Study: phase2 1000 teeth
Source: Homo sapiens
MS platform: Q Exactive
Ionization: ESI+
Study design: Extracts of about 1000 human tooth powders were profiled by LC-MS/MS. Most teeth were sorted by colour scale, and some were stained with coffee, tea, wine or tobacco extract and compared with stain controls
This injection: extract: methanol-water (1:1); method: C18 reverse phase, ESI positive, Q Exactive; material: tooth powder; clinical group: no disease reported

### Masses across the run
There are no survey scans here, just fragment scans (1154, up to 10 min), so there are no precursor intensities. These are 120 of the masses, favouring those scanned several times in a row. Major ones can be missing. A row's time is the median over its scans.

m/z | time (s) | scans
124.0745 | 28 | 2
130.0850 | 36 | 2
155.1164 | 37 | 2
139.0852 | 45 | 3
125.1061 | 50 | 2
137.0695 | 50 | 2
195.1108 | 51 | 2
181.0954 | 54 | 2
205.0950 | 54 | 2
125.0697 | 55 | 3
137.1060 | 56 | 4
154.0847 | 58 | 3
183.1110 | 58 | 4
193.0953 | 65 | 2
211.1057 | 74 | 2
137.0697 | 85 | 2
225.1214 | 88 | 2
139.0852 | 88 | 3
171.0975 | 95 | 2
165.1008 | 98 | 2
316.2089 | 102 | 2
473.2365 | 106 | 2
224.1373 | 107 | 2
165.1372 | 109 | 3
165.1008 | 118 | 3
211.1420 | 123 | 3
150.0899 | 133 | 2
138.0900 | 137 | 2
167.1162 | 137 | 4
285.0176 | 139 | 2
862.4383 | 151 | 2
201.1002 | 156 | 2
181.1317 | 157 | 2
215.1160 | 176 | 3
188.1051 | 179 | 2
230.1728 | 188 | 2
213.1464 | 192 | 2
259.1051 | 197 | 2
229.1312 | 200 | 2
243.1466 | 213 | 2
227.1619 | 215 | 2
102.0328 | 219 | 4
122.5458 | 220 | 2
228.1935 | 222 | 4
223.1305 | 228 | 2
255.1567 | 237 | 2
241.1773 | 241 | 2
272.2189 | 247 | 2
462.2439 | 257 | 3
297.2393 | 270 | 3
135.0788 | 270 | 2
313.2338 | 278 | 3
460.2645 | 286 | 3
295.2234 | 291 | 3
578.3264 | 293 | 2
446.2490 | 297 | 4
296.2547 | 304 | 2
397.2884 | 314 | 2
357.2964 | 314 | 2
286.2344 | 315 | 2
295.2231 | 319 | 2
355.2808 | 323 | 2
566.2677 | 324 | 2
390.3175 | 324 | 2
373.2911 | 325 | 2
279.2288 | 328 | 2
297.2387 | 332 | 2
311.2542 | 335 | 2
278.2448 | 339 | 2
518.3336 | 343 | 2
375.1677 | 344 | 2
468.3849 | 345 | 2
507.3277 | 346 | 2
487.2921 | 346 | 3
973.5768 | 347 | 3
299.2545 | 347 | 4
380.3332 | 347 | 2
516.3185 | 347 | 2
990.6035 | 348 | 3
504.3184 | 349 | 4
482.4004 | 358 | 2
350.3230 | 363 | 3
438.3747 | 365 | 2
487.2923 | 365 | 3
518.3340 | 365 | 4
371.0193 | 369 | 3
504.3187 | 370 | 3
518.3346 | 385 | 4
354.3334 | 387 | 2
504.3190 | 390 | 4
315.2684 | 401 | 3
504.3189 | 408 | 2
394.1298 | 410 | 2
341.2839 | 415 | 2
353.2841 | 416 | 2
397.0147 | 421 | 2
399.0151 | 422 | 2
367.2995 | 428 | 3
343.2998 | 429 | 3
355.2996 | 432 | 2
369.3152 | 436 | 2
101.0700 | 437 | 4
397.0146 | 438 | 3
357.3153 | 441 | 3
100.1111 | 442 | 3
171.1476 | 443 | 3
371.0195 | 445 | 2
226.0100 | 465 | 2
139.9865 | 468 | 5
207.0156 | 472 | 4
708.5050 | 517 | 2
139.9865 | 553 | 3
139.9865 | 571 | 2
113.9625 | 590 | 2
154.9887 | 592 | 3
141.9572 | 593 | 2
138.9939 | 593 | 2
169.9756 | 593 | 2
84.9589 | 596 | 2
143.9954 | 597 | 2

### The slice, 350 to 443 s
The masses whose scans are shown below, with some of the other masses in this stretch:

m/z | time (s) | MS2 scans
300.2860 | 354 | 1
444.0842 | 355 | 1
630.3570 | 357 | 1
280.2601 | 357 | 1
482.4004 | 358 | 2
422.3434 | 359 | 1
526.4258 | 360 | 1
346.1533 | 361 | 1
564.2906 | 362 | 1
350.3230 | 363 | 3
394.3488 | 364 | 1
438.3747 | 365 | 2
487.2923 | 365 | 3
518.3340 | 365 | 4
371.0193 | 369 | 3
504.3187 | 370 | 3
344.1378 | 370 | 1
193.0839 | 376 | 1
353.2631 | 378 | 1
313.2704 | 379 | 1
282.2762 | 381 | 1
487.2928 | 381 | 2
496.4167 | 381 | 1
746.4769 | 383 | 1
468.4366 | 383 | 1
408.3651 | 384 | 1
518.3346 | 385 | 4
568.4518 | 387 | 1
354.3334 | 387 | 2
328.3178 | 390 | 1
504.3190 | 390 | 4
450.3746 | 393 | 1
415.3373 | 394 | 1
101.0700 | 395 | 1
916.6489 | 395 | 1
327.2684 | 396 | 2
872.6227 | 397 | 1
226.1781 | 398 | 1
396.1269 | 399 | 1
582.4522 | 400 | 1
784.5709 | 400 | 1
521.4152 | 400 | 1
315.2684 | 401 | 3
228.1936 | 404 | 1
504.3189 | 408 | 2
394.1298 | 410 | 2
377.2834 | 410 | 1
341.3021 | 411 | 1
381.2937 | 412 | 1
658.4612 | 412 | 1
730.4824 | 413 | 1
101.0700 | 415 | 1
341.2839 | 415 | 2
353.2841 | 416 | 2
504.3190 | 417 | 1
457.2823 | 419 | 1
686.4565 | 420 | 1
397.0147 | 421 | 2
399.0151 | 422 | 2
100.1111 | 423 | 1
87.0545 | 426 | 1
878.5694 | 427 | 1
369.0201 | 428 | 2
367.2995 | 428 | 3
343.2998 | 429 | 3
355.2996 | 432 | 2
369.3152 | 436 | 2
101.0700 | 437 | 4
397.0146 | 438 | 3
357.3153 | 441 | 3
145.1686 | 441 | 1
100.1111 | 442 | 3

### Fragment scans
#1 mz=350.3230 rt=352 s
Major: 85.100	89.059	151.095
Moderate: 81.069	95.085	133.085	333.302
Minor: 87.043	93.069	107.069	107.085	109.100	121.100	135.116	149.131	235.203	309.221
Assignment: [M+NH4]+ of C19H40O4; a weak lead is 2-[2-(2-tridecoxyethoxy)ethoxy]ethanol, CCCCCCCCCCCCCOCCOCCOCCO or something close to it. (p = 0.57). Class: Organooxygen compounds.
Peak formulas, by exact mass: 81.069 = C6H9+ | 85.100 = C6H13+ | 87.043 = C4H7O2+ | 93.069 = C7H9+ | 95.085 = C7H11+ | 107.069 = C4H11O3+ | 107.085 = C8H11+ | 109.100 = C8H13+ | 121.100 = C9H13+ | 135.116 = C10H15+ | 151.095 = C6H15O4+

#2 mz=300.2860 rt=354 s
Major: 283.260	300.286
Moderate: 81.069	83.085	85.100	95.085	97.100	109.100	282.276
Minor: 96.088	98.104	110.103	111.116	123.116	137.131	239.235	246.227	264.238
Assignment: Likely Palmitoylethanolamide, CCCCCCCCCCCCCCCC(=O)NCCO or a close isomer (C18H37NO2, [M+H]+). (p = 0.76). Class: Organonitrogen compounds.
Peak formulas, by exact mass: 81.069 = C6H9+ | 83.085 = C6H11+ | 85.100 = C6H13+ | 95.085 = C7H11+ | 97.100 = C7H13+ | 109.100 = C8H13+ | 123.116 = C9H15+ | 282.276 = C18H36NO+ (loss of H2O) | 283.260 = C18H35O2+ (loss of NH3) | 300.286 = C18H38NO2+ (precursor)

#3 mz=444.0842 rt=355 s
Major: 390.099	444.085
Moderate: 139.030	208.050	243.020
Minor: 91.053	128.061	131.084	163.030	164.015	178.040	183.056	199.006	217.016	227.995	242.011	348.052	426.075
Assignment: Fragments with one fitting formula: 131.084 C10H11+, 91.053 C7H7+. Formula: undetermined. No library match.

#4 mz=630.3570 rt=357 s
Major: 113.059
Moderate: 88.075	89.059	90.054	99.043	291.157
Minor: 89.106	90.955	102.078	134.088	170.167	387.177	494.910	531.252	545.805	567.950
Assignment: Best ion formula, uncertain: C35H52NO9+. (p = 0.88). Class: Benzene and substituted derivatives. This scan alone may not settle the call.
Peak formulas, by exact mass: 99.043 = C5H7O2+ | 113.059 = C6H9O2+ | 291.157 = C17H23O4+ | 387.177 = C22H27O6+ | 531.252 = C29H39O9+ (loss of C6H13N)

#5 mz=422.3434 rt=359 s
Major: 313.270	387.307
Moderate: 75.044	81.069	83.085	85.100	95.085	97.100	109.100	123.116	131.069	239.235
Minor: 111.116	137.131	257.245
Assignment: C22H48NO6+; most likely C22H44O6 as [M+NH4]+. No structure assigned. (p = 1.00). Class: Glycerolipids.
Peak formulas, by exact mass: 75.044 = C3H7O2+ | 81.069 = C6H9+ | 83.085 = C6H11+ | 85.100 = C6H13+ | 95.085 = C7H11+ | 97.100 = C7H13+ | 109.100 = C8H13+ | 123.116 = C9H15+ | 131.069 = C6H11O3+ | 137.131 = C10H17+ | 313.270 = C19H37O3+ | 387.307 = C22H43O5+ (loss of H2O + NH3)
Chance of each structure for C22H44O6 [M+NH4]+: [3-(2,3-dihydroxypropoxy)-2-hydroxypropyl] hexadecanoate, CCCCCCCCCCCCCCCC(=O)OCC(O)COCC(O)CO: 0.44 | CC(C)CCCCCCCCCCCCC(=O)OCC(O)COCC(O)CO: 0.05 | [2-(2,3-dihydroxypropoxy)-3-hydroxypropyl] hexadecanoate, CCCCCCCCCCCCCCCC(=O)OCC(CO)OCC(O)CO: 0.04 | CCCCCCCCCCCCCCCC(=O)OC(CO)COCC(O)CO (in silico): 0.03 | not listed: 0.44

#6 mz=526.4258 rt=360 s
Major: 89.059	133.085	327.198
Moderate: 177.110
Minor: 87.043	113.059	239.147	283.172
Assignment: C27H60NO8+; most likely C27H56O8 as [M+NH4]+. No structure assigned. (p = 0.99). Class: Organooxygen compounds.
Peak formulas, by exact mass: 113.059 = C6H9O2+ | 239.147 = C10H23O6+ | 283.172 = C12H27O7+ | 327.198 = C14H31O8+
Chance of each structure for C27H56O8 [M+NH4]+: CCCCCCCCCCCCCOCCOCCOCCOCCOCCOCCOCCO: 0.19 | CCCCCCCCCCCC(C)OCCOCCOCCOCCOCCOCCOCCO (in silico): 0.10 | not listed: 0.71

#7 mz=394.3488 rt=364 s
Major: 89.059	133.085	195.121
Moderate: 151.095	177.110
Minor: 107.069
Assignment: C21H48NO5+; most likely C21H44O5 as [M+NH4]+. No structure assigned. (p = 0.98). Class: Organooxygen compounds.
Peak formulas, by exact mass: 107.069 = C4H11O3+ | 151.095 = C6H15O4+ | 195.121 = C8H19O5+
Chance of each structure for C21H44O5 [M+NH4]+: 2-[2-[2-(2-tridecoxyethoxy)ethoxy]ethoxy]ethanol, CCCCCCCCCCCCCOCCOCCOCCOCCO: 0.13 | 2-[2-[2-(2-tridecan-7-yloxyethoxy)ethoxy]ethoxy]ethanol, CCCCCCC(CCCCCC)OCCOCCOCCOCCO: 0.06 | CCCCCCCCCCCC(C)OCCOCCOCCOCCO (in silico): 0.04 | not listed: 0.77

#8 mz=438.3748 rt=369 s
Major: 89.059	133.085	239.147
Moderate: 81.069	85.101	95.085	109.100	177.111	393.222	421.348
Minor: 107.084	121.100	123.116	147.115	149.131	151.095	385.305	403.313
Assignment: C23H52NO6+; most likely C23H48O6 as [M+NH4]+. No structure assigned. (p = 0.94). Class: Organooxygen compounds.
Peak formulas, by exact mass: 81.069 = C6H9+ | 85.101 = C6H13+ | 95.085 = C7H11+ | 107.084 = C8H11+ | 109.100 = C8H13+ | 121.100 = C9H13+ | 123.116 = C9H15+ | 147.115 = C11H15+ | 149.131 = C11H17+ | 151.095 = C6H15O4+ | 239.147 = C10H23O6+ | 421.348 = C23H49O6+ (loss of NH3)

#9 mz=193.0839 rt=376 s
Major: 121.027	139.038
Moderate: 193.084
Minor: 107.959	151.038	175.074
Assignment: Composition C11H13O3+; not identified further. (p = 1.00).
Peak formulas, by exact mass: 121.027 = C7H5O2+ (loss of C4H8O) | 139.038 = C7H7O3+ (loss of C4H6) | 151.038 = C8H7O3+ (loss of C3H6) | 175.074 = C11H11O2+ (loss of H2O) | 193.084 = C11H13O3+ (precursor)

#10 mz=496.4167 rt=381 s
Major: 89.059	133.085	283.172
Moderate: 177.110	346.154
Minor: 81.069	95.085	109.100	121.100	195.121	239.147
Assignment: C26H58NO7+; most likely C26H54O7 as [M+NH4]+. No structure assigned. (p = 0.90). Class: Organooxygen compounds.
Peak formulas, by exact mass: 95.085 = C7H11+ | 109.100 = C8H13+ | 195.121 = C8H19O5+ | 239.147 = C10H23O6+ | 283.172 = C12H27O7+

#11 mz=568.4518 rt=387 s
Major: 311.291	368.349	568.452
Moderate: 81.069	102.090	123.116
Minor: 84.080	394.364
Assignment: Composition C33H62NO6+; not identified further. (p = 0.99). Class: Fatty Acyls.
Peak formulas, by exact mass: 81.069 = C6H9+ | 84.080 = C5H10N+ | 102.090 = C5H12NO+ | 123.116 = C9H15+ | 311.291 = C20H39O2+ | 368.349 = C23H46NO2+ | 394.364 = C25H48NO2+ | 568.452 = C33H62NO6+ (precursor)

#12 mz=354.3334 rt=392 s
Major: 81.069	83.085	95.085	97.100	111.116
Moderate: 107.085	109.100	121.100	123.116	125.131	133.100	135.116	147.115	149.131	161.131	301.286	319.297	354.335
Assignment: Composition C22H44NO2+; not identified further. (p = 0.96).
Peak formulas, by exact mass: 81.069 = C6H9+ | 83.085 = C6H11+ | 95.085 = C7H11+ | 97.100 = C7H13+ | 107.085 = C8H11+ | 109.100 = C8H13+ | 111.116 = C8H15+ | 121.100 = C9H13+ | 123.116 = C9H15+ | 125.131 = C9H17+ | 133.100 = C10H13+ | 135.116 = C10H15+ | 147.115 = C11H15+ | 149.131 = C11H17+ | 161.131 = C12H17+ | 301.286 = C22H37+ (loss of 2 H2O + NH3) | 319.297 = C22H39O+ (loss of H2O + NH3) | 354.335 = C22H44NO2+ (precursor)

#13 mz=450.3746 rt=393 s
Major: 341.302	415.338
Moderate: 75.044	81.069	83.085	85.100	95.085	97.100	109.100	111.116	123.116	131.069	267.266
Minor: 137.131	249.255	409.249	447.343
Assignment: C24H52NO6+; most likely C24H48O6 as [M+NH4]+. No structure assigned. (p = 1.00). Class: Glycerolipids.
Peak formulas, by exact mass: 75.044 = C3H7O2+ | 81.069 = C6H9+ | 83.085 = C6H11+ | 85.100 = C6H13+ | 95.085 = C7H11+ | 97.100 = C7H13+ | 109.100 = C8H13+ | 111.116 = C8H15+ | 123.116 = C9H15+ | 131.069 = C6H11O3+ | 137.131 = C10H17+ | 341.302 = C21H41O3+ | 415.338 = C24H47O5+ (loss of H2O + NH3)
Chance of each structure for C24H48O6 [M+NH4]+: 3-(2,3-Dihydroxypropoxy)-2-hydroxypropyl stearate, CCCCCCCCCCCCCCCCCC(=O)OCC(O)COCC(O)CO: 0.49 | CCCCCCCCCCCCCCCCCC(=O)OC(CO)COCC(O)CO: 0.09 | CC(C)CCCCCCCCCCCCCCC(=O)OCC(O)COCC(O)CO: 0.07 | [2-(2,3-dihydroxypropoxy)-3-hydroxypropyl] octadecanoate, CCCCCCCCCCCCCCCCCC(=O)OCC(CO)OCC(O)CO: 0.04 | not listed: 0.31

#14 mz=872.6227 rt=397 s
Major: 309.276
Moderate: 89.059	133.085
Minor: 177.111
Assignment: C44H90NO15+; most likely C44H86O15 as [M+NH4]+. No structure assigned. (p = 0.93).
Peak formulas, by exact mass: 89.059 = C4H9O2+ | 133.085 = C6H13O3+ | 309.276 = C20H37O2+
Chance of each structure for C44H86O15 [M+NH4]+: CCCCCCCCC=CCCCCCCCC(=O)OCCOCCOCCOCCOCCOCCOCCOCCOCCOCCOCCOCCOCCO (in silico): 0.20 | not listed: 0.80

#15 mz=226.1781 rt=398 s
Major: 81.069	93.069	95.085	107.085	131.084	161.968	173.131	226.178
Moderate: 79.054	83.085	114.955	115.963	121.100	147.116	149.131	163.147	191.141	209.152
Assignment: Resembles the [M+H-H2O]+ spectrum of Brassylic acid (O=C(O)CCCCCCCCCCCC(=O)O, m/z 227.1642); the precursor differs by +HN -O. That gives C13H24NO2+. The link is tentative.
Peak formulas, by exact mass: 79.054 = C6H7+ | 81.069 = C6H9+ | 83.085 = C6H11+ | 93.069 = C7H9+ | 95.085 = C7H11+ | 107.085 = C8H11+ | 121.100 = C9H13+ | 131.084 = C10H11+ | 147.116 = C11H15+ | 149.131 = C11H17+ (loss of C2H7NO2) | 163.147 = C12H19+ (loss of CH5NO2) | 173.131 = C13H17+ (loss of 2 H2O + NH3) | 191.141 = C13H19O+ (loss of H2O + NH3) | 209.152 = C13H21O2+ (loss of NH3) | 226.178 = C13H24NO2+ (precursor)

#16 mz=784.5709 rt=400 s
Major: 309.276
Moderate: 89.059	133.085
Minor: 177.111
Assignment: C40H82NO13+; most likely C40H78O13 as [M+NH4]+. No structure assigned. (p = 0.98).
Peak formulas, by exact mass: 89.059 = C4H9O2+ | 133.085 = C6H13O3+ | 309.276 = C20H37O2+
Chance of each structure for C40H78O13 [M+NH4]+: CCCCCCCCC=CCCCCCCCC(=O)OCCOCCOCCOCCOCCOCCOCCOCCOCCOCCOCCO (in silico): 0.20 | not listed: 0.80

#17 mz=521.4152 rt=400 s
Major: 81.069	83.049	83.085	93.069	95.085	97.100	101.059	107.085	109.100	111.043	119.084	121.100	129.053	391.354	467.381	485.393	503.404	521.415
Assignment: C32H57O5+; most likely C32H56O5 as [M+H]+. No structure assigned. (p = 0.72).
Peak formulas, by exact mass: 81.069 = C6H9+ | 83.049 = C5H7O+ | 83.085 = C6H11+ | 93.069 = C7H9+ | 95.085 = C7H11+ | 97.100 = C7H13+ | 101.059 = C5H9O2+ | 107.085 = C8H11+ | 109.100 = C8H13+ | 111.043 = C6H7O2+ | 119.084 = C9H11+ | 121.100 = C9H13+ | 129.053 = C6H9O3+ | 391.354 = C26H47O2+ | 485.393 = C32H53O3+ (loss of 2 H2O) | 503.404 = C32H55O4+ (loss of H2O) | 521.415 = C32H57O5+ (precursor)

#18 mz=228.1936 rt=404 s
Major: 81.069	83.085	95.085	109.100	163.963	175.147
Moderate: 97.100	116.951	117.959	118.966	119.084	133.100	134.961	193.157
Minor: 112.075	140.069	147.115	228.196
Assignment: Composition C13H26NO2+; not identified further. (p = 0.99).
Peak formulas, by exact mass: 81.069 = C6H9+ | 83.085 = C6H11+ | 95.085 = C7H11+ | 97.100 = C7H13+ | 109.100 = C8H13+ | 112.075 = C6H10NO+ | 119.084 = C9H11+ | 133.100 = C10H13+ | 147.115 = C11H15+ | 175.147 = C13H19+ (loss of 2 H2O + NH3) | 193.157 = C13H21O+ (loss of H2O + NH3) | 228.196 = C13H26NO2+ (precursor)

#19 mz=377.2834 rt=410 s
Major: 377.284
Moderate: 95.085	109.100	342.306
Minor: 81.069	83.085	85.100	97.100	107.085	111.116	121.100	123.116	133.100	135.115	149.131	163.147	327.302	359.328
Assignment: Fragments with one fitting formula: 163.147 C12H19+, 149.131 C11H17+, 135.115 C10H15+, 133.100 C10H13+, 123.116 C9H15+, 121.100 C9H13+, 111.116 C8H15+, 109.100 C8H13+, 107.085 C8H11+, 97.100 C7H13+, 95.085 C7H11+, 85.100 C6H13+, 83.085 C6H11+, 81.069 C6H9+. Formula: undetermined. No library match.

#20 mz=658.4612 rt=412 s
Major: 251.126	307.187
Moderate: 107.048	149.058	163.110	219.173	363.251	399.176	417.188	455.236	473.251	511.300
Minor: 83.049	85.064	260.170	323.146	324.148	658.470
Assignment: C39H64NO7+; most likely C39H60O7 as [M+NH4]+. No structure assigned. (p = 0.92). Class: Benzene and substituted derivatives.
Peak formulas, by exact mass: 85.064 = C5H9O+ | 107.048 = C7H7O+ | 149.058 = C9H9O2+ | 163.110 = C11H15O+ | 219.173 = C15H23O+ | 251.126 = C14H19O4+ | 307.187 = C18H27O4+ | 323.146 = C17H23O6+ | 417.188 = C23H29O7+
Chance of each structure for C39H60O7 [M+NH4]+: CC(CO)(COC(=O)CCc1cc(C(C)(C)C)c(O)c(C(C)(C)C)c1)COC(=O)CCc1cc(C(C)(C)C)c(O)c(C(C)(C)C)c1 (in silico): 0.16 | not listed: 0.84

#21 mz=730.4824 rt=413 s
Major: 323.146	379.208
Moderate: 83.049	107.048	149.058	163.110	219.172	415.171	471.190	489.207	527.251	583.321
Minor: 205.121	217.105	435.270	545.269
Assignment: C42H68NO9+; most likely C42H64O9 as [M+NH4]+. No structure assigned. (p = 0.91). Class: Benzene and substituted derivatives.
Peak formulas, by exact mass: 83.049 = C5H7O+ | 107.048 = C7H7O+ | 149.058 = C9H9O2+ | 163.110 = C11H15O+ | 217.105 = C10H17O5+ | 219.172 = C15H23O+ | 323.146 = C17H23O6+ | 379.208 = C21H31O6+ | 415.171 = C23H27O7+ | 489.207 = C26H33O9+ | 545.269 = C30H41O9+
Chance of each structure for C42H64O9 [M+NH4]+: CCC(=O)OCC(CO)(COC(=O)CCc1cc(C(C)(C)C)c(O)c(C(C)(C)C)c1)COC(=O)CCc1cc(C(C)(C)C)c(O)c(C(C)(C)C)c1 (in silico): 0.12 | CC(C)(C)c1cc(CCC(=O)OCC(CO)(COCC2CO2)COC(=O)CCc2cc(C(C)(C)C)c(O)c(C(C)(C)C)c2)cc(C(C)(C)C)c1O (in silico): 0.08 | not listed: 0.80

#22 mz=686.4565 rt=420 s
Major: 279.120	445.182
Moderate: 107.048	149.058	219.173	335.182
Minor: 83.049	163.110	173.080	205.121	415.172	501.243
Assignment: C40H64NO8+; most likely C40H60O8 as [M+NH4]+. No structure assigned. (p = 0.96). Class: Benzene and substituted derivatives.
Peak formulas, by exact mass: 83.049 = C5H7O+ | 107.048 = C7H7O+ | 149.058 = C9H9O2+ | 163.110 = C11H15O+ | 219.173 = C15H23O+ | 279.120 = C15H19O5+ | 335.182 = C19H27O5+ | 415.172 = C23H27O7+ | 445.182 = C24H29O8+ | 501.243 = C28H37O8+
Chance of each structure for C40H60O8 [M+NH4]+: CC(C)(C)c1cc(CCC(=O)OCC2(COC(=O)CCc3cc(C(C)(C)C)c(O)c(C(C)(C)C)c3)COCOC2)cc(C(C)(C)C)c1O (in silico): 0.19 | CC(COC=O)(COC(=O)CCc1cc(C(C)(C)C)c(O)c(C(C)(C)C)c1)COC(=O)CCc1cc(C(C)(C)C)c(O)c(C(C)(C)C)c1: 0.05 | not listed: 0.76

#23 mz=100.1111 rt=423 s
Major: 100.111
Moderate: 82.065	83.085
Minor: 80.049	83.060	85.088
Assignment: Composition C6H14N+; not identified further. (p = 1.00).
Peak formulas, by exact mass: 83.085 = C6H11+ (loss of NH3) | 100.111 = C6H14N+ (precursor)

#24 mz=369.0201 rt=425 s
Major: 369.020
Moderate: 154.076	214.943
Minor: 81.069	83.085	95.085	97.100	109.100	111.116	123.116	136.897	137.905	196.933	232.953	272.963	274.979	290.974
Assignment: Likely inorganic or metal-containing ion. (p = 0.80)

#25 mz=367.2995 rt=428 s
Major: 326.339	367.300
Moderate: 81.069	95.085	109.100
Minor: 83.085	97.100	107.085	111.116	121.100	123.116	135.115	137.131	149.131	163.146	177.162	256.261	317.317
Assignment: Fragments with one fitting formula: 163.146 C12H19+, 149.131 C11H17+, 137.131 C10H17+, 135.115 C10H15+, 123.116 C9H15+, 121.100 C9H13+, 109.100 C8H13+, 97.100 C7H13+, 95.085 C7H11+, 83.085 C6H11+, 81.069 C6H9+. Formula: undetermined. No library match.

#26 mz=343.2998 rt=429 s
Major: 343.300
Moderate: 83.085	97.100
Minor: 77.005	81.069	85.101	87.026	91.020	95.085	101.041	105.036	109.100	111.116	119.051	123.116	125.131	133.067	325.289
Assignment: Mass differences fit H2O to 325.289. Formula candidates: C21H43OS+ 0.68. If right, neutral C21H42OS, [M+H]+. Under C21H43OS+: assigned ions: 325.289 C21H41S+, 133.067 C6H13OS+, 125.131 C9H17+, 123.116 C9H15+, 119.051 C5H11OS+, 111.116 C8H15+, 109.100 C8H13+, 105.036 C4H9OS+, 101.041 C5H9S+, 97.100 C7H13+, 95.085 C7H11+, 91.020 C3H7OS+, 87.026 C4H7S+, 85.101 C6H13+, 83.085 C6H11+, 81.069 C6H9+, 77.005 C2H5OS+. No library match.

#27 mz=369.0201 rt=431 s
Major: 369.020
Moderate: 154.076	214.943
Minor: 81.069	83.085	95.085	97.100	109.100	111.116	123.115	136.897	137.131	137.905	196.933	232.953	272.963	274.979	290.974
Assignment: Likely inorganic or metal-containing ion. (p = 0.80)

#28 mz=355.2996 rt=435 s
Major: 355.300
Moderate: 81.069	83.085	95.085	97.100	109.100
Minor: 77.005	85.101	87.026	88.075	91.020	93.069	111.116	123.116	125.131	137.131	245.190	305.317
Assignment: Fragments with one fitting formula: 137.131 C10H17+, 125.131 C9H17+, 123.116 C9H15+, 111.116 C8H15+, 109.100 C8H13+, 97.100 C7H13+, 95.085 C7H11+, 93.069 C7H9+, 88.075 C4H10NO+, 85.101 C6H13+, 83.085 C6H11+, 81.069 C6H9+. Formula: undetermined. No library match.

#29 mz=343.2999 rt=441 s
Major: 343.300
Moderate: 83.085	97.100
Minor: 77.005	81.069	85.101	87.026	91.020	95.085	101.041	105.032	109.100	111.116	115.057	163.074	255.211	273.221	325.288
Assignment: Fragments with one fitting formula: 111.116 C8H15+, 109.100 C8H13+, 97.100 C7H13+, 95.085 C7H11+, 85.101 C6H13+, 83.085 C6H11+, 81.069 C6H9+. Formula candidates: C21H43OS+ 0.40. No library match.

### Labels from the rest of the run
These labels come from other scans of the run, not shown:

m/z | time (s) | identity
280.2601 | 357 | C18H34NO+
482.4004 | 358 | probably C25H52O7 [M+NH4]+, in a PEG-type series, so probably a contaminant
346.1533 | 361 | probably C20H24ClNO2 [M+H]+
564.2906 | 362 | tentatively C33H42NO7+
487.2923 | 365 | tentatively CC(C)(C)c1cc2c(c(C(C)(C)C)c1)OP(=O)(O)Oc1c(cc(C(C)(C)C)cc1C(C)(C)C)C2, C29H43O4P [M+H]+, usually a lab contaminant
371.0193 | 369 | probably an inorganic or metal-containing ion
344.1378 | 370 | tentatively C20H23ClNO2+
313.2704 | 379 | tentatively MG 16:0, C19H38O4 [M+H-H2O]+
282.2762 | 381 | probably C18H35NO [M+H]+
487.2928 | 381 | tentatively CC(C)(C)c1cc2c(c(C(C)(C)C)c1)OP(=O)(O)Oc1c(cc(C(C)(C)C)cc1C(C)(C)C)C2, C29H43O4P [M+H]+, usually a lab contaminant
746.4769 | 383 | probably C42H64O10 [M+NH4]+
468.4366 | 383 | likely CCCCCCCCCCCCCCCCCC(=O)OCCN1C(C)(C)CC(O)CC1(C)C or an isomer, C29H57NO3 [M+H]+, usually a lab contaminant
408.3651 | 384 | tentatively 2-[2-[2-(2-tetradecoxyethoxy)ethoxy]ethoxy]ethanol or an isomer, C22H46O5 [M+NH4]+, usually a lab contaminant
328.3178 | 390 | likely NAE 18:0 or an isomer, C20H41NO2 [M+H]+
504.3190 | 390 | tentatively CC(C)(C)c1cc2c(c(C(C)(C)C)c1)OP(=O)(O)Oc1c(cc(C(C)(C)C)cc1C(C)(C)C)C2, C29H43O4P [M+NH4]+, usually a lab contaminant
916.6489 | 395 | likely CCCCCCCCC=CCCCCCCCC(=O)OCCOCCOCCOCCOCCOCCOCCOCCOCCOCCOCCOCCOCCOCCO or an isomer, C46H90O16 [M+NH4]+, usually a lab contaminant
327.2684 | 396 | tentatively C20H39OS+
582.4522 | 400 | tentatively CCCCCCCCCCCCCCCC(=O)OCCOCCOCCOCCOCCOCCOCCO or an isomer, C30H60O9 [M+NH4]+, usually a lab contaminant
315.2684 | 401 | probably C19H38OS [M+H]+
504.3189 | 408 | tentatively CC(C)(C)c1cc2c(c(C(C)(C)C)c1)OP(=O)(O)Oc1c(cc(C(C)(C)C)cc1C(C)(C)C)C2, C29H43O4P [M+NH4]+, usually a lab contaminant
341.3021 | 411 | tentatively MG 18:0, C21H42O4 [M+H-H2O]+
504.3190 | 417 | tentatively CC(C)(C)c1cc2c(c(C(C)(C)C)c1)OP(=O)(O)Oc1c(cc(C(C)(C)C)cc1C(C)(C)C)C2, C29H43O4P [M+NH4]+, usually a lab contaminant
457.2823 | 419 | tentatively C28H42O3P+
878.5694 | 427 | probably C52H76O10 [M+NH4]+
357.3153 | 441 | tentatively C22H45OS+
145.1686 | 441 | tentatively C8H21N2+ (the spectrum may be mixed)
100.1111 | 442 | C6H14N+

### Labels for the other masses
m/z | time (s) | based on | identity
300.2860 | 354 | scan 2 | likely Palmitoylethanolamide or an isomer, C18H37NO2 [M+H]+
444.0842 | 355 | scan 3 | no label
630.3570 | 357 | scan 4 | tentatively C35H52NO9+
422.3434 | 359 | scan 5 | probably C22H44O6 [M+NH4]+
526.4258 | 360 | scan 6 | probably C27H56O8 [M+NH4]+, in a PEG-type series, so probably a contaminant
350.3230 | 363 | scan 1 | tentatively 2-[2-(2-tridecoxyethoxy)ethoxy]ethanol or an isomer, C19H40O4 [M+NH4]+, usually a lab contaminant
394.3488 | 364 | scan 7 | probably C21H44O5 [M+NH4]+, in a PEG-type series, so probably a contaminant
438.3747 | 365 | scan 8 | probably C23H48O6 [M+NH4]+, in a PEG-type series, so probably a contaminant
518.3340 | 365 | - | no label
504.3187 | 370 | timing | probably [M+NH4]+ of the molecule that gives 487.2923 (C29H43O4P), usually a lab contaminant
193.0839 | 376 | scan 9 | C11H13O3+
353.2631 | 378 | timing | probably [M+Na]+ of the molecule that gives 313.2704 (tentatively MG 16:0)
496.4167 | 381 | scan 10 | probably C26H54O7 [M+NH4]+
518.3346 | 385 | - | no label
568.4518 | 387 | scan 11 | C33H62NO6+
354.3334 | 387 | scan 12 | C22H44NO2+
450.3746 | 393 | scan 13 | probably C24H48O6 [M+NH4]+
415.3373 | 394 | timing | probably [M+H-H2O]+ of the molecule that gives 450.3746 (C24H48O6)
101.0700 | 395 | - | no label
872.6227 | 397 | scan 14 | probably C44H86O15 [M+NH4]+
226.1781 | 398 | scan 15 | C13H24NO2+
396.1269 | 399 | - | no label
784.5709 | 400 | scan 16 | probably C40H78O13 [M+NH4]+
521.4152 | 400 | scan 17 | probably C32H56O5 [M+H]+
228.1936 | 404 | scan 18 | C13H26NO2+
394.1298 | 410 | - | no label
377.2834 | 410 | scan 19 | no label
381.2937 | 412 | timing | probably [M+Na]+ of the molecule that gives 341.3021 (tentatively MG 18:0)
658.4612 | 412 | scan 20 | probably C39H60O7 [M+NH4]+
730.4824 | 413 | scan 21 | probably C42H64O9 [M+NH4]+
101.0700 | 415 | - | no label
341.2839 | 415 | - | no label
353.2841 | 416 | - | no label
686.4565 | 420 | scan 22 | probably C40H60O8 [M+NH4]+
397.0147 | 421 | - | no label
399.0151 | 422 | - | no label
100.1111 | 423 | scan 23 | C6H14N+
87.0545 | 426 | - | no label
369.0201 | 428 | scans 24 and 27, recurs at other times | probably an inorganic or metal-containing ion (perhaps background, or a peak's tail)
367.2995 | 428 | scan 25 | no label
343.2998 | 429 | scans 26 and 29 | no label
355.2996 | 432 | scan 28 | no label
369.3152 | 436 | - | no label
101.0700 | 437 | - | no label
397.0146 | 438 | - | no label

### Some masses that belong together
- At 365 s, 2 masses probably come from one molecule, tentatively CC(C)(C)c1cc2c(c(C(C)(C)C)c1)OP(=O)(O)Oc1c(cc(C(C)(C)C)cc1C(C)(C)C)C2 (C29H43O4P), usually a lab contaminant: 487.2923 [M+H]+ and 504.3187 [M+NH4]+.
- At 379 s, 2 masses probably come from one molecule, tentatively MG 16:0 (C19H38O4): 313.2704 [M+H-H2O]+ and 353.2631 [M+Na]+.
- At 393 s, 2 masses probably come from one molecule, C24H48O6: 450.3746 [M+NH4]+ and 415.3373 [M+H-H2O]+.
- At 411 s, 2 masses probably come from one molecule, tentatively MG 18:0 (C21H42O4): 341.3021 [M+H-H2O]+ and 381.2937 [M+Na]+.